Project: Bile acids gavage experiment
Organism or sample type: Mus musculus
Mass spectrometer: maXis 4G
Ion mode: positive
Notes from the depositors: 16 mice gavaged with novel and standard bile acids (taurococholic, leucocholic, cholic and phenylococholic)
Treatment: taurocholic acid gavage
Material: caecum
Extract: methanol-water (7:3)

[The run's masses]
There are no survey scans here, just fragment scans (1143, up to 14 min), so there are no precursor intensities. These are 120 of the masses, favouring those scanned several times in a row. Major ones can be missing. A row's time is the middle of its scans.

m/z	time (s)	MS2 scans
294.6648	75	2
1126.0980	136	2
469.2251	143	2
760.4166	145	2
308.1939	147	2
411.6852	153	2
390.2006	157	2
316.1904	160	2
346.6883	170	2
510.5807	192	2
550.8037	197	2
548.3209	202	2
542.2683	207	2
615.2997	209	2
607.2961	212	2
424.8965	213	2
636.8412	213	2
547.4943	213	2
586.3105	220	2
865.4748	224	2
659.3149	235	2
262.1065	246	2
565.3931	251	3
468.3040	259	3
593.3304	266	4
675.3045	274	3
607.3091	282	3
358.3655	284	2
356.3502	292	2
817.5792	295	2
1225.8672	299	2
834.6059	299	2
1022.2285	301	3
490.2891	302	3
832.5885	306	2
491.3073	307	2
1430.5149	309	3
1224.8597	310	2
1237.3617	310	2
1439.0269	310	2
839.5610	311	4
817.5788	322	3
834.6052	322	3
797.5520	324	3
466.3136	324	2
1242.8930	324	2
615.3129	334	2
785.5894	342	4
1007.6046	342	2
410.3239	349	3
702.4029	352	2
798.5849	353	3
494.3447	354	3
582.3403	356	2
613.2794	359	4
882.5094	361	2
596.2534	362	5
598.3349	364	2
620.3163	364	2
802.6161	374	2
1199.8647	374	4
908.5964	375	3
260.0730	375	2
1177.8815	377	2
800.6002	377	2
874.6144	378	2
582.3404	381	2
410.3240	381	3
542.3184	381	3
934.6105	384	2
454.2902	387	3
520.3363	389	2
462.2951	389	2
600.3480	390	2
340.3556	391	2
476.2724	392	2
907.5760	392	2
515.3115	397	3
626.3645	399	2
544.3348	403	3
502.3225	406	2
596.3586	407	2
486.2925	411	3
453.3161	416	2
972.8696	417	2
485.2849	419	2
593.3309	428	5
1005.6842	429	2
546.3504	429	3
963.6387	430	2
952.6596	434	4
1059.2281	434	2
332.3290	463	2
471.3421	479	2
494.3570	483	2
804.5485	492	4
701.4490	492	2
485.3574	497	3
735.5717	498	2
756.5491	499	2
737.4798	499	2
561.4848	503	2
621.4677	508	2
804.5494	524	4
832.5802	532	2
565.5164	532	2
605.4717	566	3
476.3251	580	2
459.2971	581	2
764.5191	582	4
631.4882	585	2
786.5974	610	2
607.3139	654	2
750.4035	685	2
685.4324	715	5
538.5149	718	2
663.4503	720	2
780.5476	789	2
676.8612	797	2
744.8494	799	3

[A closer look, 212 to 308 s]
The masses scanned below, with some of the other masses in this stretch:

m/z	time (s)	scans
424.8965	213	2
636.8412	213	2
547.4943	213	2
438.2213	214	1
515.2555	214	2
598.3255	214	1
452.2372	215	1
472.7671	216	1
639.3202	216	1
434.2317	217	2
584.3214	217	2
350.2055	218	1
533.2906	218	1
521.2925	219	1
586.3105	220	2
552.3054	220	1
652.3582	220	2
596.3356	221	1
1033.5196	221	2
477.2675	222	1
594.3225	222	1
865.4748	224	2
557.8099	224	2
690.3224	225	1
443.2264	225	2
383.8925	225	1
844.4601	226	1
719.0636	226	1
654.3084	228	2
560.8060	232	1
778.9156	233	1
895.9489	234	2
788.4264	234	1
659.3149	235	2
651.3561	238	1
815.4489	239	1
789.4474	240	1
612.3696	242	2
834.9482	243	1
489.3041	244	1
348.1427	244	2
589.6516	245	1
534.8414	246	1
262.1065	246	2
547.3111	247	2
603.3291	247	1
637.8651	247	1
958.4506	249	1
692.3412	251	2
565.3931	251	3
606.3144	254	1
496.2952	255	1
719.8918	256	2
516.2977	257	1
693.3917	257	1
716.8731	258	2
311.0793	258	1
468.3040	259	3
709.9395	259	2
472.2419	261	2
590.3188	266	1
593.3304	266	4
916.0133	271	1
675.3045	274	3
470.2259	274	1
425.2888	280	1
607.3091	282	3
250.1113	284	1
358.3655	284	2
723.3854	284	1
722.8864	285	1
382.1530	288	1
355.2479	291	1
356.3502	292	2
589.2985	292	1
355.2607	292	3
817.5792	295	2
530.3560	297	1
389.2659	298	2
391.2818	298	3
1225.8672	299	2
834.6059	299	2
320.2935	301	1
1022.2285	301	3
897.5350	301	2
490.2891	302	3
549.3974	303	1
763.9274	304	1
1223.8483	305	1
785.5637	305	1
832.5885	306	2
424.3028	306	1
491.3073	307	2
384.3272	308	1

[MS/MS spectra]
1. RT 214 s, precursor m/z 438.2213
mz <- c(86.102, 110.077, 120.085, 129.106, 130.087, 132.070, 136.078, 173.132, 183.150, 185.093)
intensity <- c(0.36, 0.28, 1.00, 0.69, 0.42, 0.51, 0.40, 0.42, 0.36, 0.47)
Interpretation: No formula scored well. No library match.

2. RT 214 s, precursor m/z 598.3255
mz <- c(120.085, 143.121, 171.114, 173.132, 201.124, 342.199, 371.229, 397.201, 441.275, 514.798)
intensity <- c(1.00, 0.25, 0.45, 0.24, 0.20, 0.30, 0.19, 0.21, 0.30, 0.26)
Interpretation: Fragments with one fitting formula: 173.132 C13H17+. No formula scored well. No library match.

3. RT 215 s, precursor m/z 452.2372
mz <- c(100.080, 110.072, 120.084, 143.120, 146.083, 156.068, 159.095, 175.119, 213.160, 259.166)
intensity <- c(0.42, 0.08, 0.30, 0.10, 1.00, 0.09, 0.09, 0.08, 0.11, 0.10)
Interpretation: Best ion formula, uncertain: C22H34N3O7+. A better scan would help confirm this.
Peak formulas, by exact mass: 259.166 C12H23N2O4+; 213.160 C11H21N2O2+; 146.083 C9H10N2+•; 110.072 C5H8N3+

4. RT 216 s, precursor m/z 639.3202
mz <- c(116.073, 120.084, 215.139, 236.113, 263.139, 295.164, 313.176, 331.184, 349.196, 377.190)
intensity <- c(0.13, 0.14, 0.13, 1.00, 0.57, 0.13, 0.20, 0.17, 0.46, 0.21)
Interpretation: C30H47N4O11+; most likely C30H46N4O11 as [M+H]+. No structure assigned. Class: Carboxylic acids and derivatives.
Ranked candidates for C30H46N4O11 [M+H]+: CC(C)CC(NC(=O)C(NCC(=O)C(O)C(O)C(O)CO)C(C)O)C(=O)NC(Cc1ccccc1)C(=O)N1CCCC1C(=O)O (in silico), p=9%; CCC(C)C(NC(=O)C(NCC(=O)C(O)C(O)C(O)CO)C(C)O)C(=O)NC(Cc1ccccc1)C(=O)N1CCCC1C(=O)O (in silico), p=9%; none of these, p=82%
Peak formulas, by exact mass: 377.190 C11H29N4O10+; 349.196 C27H25+; 331.184 C10H27N4O8+; 313.176 C15H25N2O5+; 295.164 C15H23N2O4+; 263.139 C14H19N2O3+; 236.113 C9H18NO6+; 215.139 C10H19N2O3+

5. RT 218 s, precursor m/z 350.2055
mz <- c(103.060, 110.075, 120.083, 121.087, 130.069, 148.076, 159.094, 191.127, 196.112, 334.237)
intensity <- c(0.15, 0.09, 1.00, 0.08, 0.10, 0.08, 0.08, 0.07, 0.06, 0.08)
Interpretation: C18H28N3O4+; most likely C18H27N3O4 as [M+H]+. No structure assigned. Much of the strong signal is not assigned to this ion.

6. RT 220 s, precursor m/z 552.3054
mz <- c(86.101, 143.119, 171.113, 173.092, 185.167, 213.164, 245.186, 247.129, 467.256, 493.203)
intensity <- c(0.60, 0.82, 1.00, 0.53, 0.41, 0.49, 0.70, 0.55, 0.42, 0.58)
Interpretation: Fragments with one fitting formula: 173.092 C7H13N2O3+, 171.113 C8H15N2O2+, 143.119 C7H15N2O+. No formula scored well. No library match.

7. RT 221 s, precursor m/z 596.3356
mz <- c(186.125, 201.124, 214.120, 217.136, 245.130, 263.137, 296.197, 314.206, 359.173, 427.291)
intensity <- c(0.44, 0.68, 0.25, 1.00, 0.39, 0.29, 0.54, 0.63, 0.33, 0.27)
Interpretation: No formula scored well. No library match.

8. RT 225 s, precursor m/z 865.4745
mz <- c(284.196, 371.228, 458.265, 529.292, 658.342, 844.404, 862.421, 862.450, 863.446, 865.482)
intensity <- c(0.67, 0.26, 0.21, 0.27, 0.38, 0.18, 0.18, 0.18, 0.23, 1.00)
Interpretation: No formula scored well. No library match.

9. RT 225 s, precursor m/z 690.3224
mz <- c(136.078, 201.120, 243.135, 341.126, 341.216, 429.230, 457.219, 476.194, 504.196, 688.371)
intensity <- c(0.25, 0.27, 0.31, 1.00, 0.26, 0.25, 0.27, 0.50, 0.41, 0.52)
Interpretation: No formula scored well. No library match.

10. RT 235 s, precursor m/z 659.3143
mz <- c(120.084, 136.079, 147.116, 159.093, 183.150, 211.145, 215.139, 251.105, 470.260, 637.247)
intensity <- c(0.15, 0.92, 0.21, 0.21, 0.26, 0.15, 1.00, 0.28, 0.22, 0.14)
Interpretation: No formula scored well. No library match.

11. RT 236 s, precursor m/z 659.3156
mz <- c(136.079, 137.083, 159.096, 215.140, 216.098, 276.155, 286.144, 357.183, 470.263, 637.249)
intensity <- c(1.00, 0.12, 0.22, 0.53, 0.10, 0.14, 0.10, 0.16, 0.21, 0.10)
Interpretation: Best ion formula, uncertain: C35H43N6O7+.

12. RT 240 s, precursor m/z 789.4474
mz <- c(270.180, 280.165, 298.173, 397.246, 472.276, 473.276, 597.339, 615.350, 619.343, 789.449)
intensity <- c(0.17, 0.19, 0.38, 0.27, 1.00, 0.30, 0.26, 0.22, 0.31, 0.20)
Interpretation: C38H61N8O10+; most likely C38H60N8O10 as [M+H]+. No structure assigned. Class: Polypeptides.
Peak formulas, by exact mass: 789.449 precursor; 619.343 C25H47N8O10+; 472.276 C21H38N5O7+; 298.173 C9H24N5O6+; 280.165 C14H22N3O3+; 270.180 C11H22N6O2+•

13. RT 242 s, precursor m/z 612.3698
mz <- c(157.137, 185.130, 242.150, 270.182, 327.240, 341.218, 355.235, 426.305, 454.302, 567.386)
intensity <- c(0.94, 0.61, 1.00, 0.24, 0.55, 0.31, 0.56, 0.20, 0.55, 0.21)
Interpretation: Best ion formula, uncertain: C28H50N7O8+. A better scan would help confirm this.
Peak formulas, by exact mass: 454.302 C22H40N5O5+; 355.235 C17H31N4O4+; 327.240 C16H31N4O3+; 270.182 C13H24N3O3+; 242.150 C11H20N3O3+

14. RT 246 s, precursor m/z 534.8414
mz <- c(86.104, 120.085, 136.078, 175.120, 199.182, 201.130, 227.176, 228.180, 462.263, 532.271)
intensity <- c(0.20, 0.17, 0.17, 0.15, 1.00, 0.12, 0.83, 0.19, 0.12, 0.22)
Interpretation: No formula scored well. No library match.

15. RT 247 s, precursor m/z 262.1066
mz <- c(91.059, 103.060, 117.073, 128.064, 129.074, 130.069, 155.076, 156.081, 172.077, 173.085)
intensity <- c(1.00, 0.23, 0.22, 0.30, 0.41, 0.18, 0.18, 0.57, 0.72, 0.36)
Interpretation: Fragments with one fitting formula: 156.081 C11H10N+. No formula scored well. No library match.

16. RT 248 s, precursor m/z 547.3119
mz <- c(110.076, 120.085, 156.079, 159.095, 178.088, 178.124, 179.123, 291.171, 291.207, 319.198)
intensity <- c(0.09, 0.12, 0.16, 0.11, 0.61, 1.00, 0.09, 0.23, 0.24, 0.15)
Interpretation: C28H43N4O7+; most likely C28H42N4O7 as [M+H]+. No structure assigned. A better scan would help confirm this.
Peak formulas, by exact mass: 319.198 C13H27N4O5+; 291.207 C17H27N2O2+; 291.171 C16H23N2O3+; 178.124 C11H16NO+

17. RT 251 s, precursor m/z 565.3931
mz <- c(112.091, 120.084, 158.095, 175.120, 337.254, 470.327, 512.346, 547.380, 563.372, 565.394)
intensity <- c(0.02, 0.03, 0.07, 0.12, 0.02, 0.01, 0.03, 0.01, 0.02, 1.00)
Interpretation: C30H53N4O6+; most likely C30H52N4O6 as [M+H]+. No structure assigned.

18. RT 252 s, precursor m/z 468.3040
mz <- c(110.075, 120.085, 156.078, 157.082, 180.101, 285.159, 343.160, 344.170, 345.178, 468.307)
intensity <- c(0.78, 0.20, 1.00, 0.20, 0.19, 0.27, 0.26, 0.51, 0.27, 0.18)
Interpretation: Best ion formula, uncertain: C24H42N3O6+.

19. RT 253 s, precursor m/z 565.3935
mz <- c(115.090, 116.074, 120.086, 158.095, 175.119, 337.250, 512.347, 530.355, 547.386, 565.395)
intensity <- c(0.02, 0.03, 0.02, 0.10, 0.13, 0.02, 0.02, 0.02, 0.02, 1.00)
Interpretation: C30H53N4O6+; most likely C30H52N4O6 as [M+H]+. No structure assigned.

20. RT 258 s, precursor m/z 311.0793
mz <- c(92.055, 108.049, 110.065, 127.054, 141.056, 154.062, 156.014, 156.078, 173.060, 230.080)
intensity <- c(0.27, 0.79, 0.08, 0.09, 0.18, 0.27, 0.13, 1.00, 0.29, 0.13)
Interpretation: The ion is C12H15N4O4S+. Class: Benzene and substituted derivatives.
Peak formulas, by exact mass: 230.080 C11H10N4O2+•; 154.062 C6H8N3O2+; 127.054 C10H7+; 108.049 C3H10NOS+

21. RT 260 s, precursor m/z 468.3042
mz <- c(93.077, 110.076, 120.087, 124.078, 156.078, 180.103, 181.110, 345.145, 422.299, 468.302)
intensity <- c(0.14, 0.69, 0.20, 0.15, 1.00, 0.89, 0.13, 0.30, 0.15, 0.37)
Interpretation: C24H42N3O6+; most likely C24H41N3O6 as [M+H]+. No structure assigned.

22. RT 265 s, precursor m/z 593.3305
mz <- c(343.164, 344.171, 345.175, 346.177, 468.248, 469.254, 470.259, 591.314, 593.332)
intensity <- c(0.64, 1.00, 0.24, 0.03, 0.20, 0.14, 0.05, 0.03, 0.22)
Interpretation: The ion is C33H45N4O6+. A better scan would help confirm this.

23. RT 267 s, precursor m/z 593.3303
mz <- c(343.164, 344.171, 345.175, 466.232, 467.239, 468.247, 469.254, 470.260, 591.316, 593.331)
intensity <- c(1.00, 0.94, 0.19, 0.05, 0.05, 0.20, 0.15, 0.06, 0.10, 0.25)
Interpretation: Best ion formula, uncertain: C33H45N4O6+. A better scan would help confirm this.

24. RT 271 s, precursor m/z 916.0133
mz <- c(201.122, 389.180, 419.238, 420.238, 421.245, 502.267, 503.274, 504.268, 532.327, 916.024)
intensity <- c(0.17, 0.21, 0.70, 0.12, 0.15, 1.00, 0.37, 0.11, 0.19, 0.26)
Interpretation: No formula scored well. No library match.

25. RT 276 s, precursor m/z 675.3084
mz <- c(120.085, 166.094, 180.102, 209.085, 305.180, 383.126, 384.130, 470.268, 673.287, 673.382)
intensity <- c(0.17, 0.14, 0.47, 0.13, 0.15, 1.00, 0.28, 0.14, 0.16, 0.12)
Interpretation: No formula scored well. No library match.

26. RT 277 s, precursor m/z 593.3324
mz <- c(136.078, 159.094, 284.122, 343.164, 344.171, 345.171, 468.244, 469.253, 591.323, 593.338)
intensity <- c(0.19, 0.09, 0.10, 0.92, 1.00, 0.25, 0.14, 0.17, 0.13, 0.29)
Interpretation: The ion is C33H45N4O6+. A better scan would help confirm this.

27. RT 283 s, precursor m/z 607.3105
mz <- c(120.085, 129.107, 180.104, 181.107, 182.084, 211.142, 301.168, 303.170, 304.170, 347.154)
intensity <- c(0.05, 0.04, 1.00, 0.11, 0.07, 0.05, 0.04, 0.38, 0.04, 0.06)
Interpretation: Best ion formula, uncertain: C33H43N4O7+. A better scan would help confirm this. Much of the strong signal is not assigned to this ion.

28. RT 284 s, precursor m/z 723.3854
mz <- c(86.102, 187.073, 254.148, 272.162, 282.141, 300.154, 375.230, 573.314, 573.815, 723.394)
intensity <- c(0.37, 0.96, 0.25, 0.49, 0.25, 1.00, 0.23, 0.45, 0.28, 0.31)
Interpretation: Ion C39H48FN10O3+; neutral C39H47FN10O3, RDBE 21; structure open.
Peak formulas, by exact mass: 723.394 precursor; 300.154 C9H18N9O3+; 282.141 C17H17FN3+; 187.073 C8H7N6+

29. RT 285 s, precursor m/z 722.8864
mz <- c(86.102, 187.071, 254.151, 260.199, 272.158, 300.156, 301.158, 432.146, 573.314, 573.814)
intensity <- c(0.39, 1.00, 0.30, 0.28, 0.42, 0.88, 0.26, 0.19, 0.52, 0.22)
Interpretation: No formula scored well. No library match.

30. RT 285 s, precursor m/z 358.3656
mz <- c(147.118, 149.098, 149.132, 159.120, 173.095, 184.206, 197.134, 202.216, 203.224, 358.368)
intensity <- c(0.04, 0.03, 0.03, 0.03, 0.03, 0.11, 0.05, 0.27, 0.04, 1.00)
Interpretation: Best ion formula, uncertain: C22H48NO2+.
Ranked candidates: Butyl stearate, CCCCCCCCCCCCCCCCCC(=O)OCCCC as [M+NH4]+, p=7%; 2-[decyl(2-hydroxyethyl)amino]decan-1-ol, CCCCCCCCCCN(CCO)C(CO)CCCCCCCC as [M+H]+, p=3%; none of these, p=90%
Peak formulas, by exact mass: 358.368 precursor; 202.216 C12H28NO+; 184.206 C12H26N+; 149.132 C11H17+

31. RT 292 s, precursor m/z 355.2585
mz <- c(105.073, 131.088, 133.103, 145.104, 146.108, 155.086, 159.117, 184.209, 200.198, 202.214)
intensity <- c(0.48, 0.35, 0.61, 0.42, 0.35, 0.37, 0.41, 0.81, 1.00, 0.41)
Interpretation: Fragments with one fitting formula: 155.086 C12H11+. No formula scored well. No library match.

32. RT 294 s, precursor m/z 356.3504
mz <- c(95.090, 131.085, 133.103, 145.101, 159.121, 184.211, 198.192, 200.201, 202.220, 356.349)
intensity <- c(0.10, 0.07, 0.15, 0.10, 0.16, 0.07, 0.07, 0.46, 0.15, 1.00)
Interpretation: Fragments with one fitting formula: 145.101 C11H13+, 131.085 C10H11+. No formula scored well. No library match.

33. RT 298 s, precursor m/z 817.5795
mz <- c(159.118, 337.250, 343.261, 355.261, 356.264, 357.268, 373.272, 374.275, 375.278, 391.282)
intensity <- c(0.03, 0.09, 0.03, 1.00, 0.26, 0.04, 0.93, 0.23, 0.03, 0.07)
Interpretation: The ion is C48H81O10+. A better scan would help confirm this.

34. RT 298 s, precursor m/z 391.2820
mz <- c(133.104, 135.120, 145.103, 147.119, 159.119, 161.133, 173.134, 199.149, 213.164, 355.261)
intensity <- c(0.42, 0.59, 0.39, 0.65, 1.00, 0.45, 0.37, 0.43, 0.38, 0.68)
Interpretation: The ion is C24H39O4+. A better scan would help confirm this. Much of the strong signal is not assigned to this ion.

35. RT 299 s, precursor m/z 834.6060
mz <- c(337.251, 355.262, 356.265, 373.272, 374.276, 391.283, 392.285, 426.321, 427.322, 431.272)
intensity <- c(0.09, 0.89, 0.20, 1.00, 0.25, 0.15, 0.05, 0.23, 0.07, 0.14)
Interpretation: The ion is C48H84NO10+. Another ion of the same compound would help confirm this.

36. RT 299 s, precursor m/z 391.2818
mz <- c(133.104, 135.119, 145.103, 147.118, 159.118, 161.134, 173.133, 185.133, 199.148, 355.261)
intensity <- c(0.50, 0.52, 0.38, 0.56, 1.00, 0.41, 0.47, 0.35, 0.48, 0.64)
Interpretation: The ion is C24H39O4+. A better scan would help confirm this.

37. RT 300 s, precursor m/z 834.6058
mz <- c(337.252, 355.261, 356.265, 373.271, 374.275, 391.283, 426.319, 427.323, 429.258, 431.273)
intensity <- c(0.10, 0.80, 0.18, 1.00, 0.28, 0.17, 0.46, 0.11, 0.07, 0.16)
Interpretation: The ion is C48H84NO10+. Another ion of the same compound would help confirm this.

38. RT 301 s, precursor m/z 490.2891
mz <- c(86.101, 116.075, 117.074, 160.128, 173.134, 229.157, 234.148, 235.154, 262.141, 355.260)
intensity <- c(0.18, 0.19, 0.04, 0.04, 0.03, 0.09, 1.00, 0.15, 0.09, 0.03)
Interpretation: Best ion formula, uncertain: C26H40N3O6+. A better scan would help confirm this.
Peak formulas, by exact mass: 234.148 C14H20NO2+

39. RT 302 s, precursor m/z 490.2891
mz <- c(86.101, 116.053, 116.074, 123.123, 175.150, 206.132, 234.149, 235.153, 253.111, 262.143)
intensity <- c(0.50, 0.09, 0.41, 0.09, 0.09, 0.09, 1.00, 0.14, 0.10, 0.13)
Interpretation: Best ion formula, uncertain: C26H40N3O6+.
Peak formulas, by exact mass: 262.143 C15H20NO3+; 234.149 C14H20NO2+

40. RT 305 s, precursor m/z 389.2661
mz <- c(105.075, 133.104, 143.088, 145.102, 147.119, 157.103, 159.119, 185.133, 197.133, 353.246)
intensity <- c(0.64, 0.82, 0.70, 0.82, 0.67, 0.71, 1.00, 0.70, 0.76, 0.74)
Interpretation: The ion is C24H37O4+. A better scan would help confirm this. Much of the strong signal is not assigned to this ion.

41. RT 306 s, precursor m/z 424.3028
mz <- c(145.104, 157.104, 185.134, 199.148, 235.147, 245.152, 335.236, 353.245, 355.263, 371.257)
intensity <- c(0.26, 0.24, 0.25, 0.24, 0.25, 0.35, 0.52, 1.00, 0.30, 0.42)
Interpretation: Best ion formula, uncertain: C24H42NO5+. A better scan would help confirm this.

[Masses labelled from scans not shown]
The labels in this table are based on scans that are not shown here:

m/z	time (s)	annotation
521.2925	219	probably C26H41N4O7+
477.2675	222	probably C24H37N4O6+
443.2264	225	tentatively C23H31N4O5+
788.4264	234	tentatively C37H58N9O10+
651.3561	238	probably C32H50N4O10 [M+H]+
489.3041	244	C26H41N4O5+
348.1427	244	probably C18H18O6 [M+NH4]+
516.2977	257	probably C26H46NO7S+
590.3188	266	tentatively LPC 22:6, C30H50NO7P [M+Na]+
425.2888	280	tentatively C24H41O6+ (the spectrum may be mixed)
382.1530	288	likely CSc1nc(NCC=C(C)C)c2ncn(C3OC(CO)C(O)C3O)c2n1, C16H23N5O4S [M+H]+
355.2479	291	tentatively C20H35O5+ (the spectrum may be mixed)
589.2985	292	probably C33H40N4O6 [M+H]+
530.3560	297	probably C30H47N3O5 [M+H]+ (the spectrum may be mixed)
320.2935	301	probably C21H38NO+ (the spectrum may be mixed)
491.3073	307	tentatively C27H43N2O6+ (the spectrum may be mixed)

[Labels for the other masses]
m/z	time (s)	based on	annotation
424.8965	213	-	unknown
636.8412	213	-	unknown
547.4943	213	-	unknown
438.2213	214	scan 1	unknown
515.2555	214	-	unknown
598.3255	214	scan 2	unknown
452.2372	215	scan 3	tentatively C22H34N3O7+
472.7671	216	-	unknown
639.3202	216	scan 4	probably C30H46N4O11 [M+H]+
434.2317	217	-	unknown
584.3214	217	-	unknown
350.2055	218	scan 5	probably C18H27N3O4 [M+H]+ (the spectrum may be mixed)
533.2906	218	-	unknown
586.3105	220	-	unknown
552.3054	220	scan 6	unknown
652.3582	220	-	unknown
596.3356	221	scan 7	unknown
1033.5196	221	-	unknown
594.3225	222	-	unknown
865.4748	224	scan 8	unknown
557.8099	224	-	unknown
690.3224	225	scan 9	unknown
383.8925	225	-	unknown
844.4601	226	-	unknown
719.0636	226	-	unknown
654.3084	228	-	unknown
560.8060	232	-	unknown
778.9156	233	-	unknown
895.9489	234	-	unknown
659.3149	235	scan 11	tentatively C35H43N6O7+
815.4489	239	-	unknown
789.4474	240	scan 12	probably C38H60N8O10 [M+H]+
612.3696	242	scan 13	tentatively C28H50N7O8+
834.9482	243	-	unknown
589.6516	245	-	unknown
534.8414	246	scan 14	unknown
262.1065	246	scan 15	unknown
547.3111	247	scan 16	probably C28H42N4O7 [M+H]+
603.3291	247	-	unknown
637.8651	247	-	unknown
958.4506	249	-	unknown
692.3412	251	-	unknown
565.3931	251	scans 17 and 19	probably C30H52N4O6 [M+H]+
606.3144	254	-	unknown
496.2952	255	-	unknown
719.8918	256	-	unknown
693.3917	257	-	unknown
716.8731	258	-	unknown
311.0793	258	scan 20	C12H15N4O4S+
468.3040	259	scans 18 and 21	probably C24H41N3O6 [M+H]+
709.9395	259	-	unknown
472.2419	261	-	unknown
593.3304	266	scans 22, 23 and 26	probably C33H45N4O6+
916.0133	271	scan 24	unknown
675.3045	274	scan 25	unknown
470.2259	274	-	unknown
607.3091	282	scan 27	tentatively C33H43N4O7+ (the spectrum may be mixed)
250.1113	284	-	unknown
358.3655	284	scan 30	tentatively C22H48NO2+
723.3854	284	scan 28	C39H48FN10O3+
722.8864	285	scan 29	unknown
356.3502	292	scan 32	unknown
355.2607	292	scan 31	unknown
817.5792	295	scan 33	probably C48H81O10+
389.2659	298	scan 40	probably C24H37O4+ (the spectrum may be mixed)
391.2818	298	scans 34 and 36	probably C24H39O4+ (the spectrum may be mixed)
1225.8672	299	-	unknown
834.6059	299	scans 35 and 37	probably C48H84NO10+
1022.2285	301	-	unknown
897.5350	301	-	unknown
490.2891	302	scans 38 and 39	tentatively C26H40N3O6+
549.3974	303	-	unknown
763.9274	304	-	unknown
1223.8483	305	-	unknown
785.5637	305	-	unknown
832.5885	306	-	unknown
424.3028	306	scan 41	tentatively C24H42NO5+
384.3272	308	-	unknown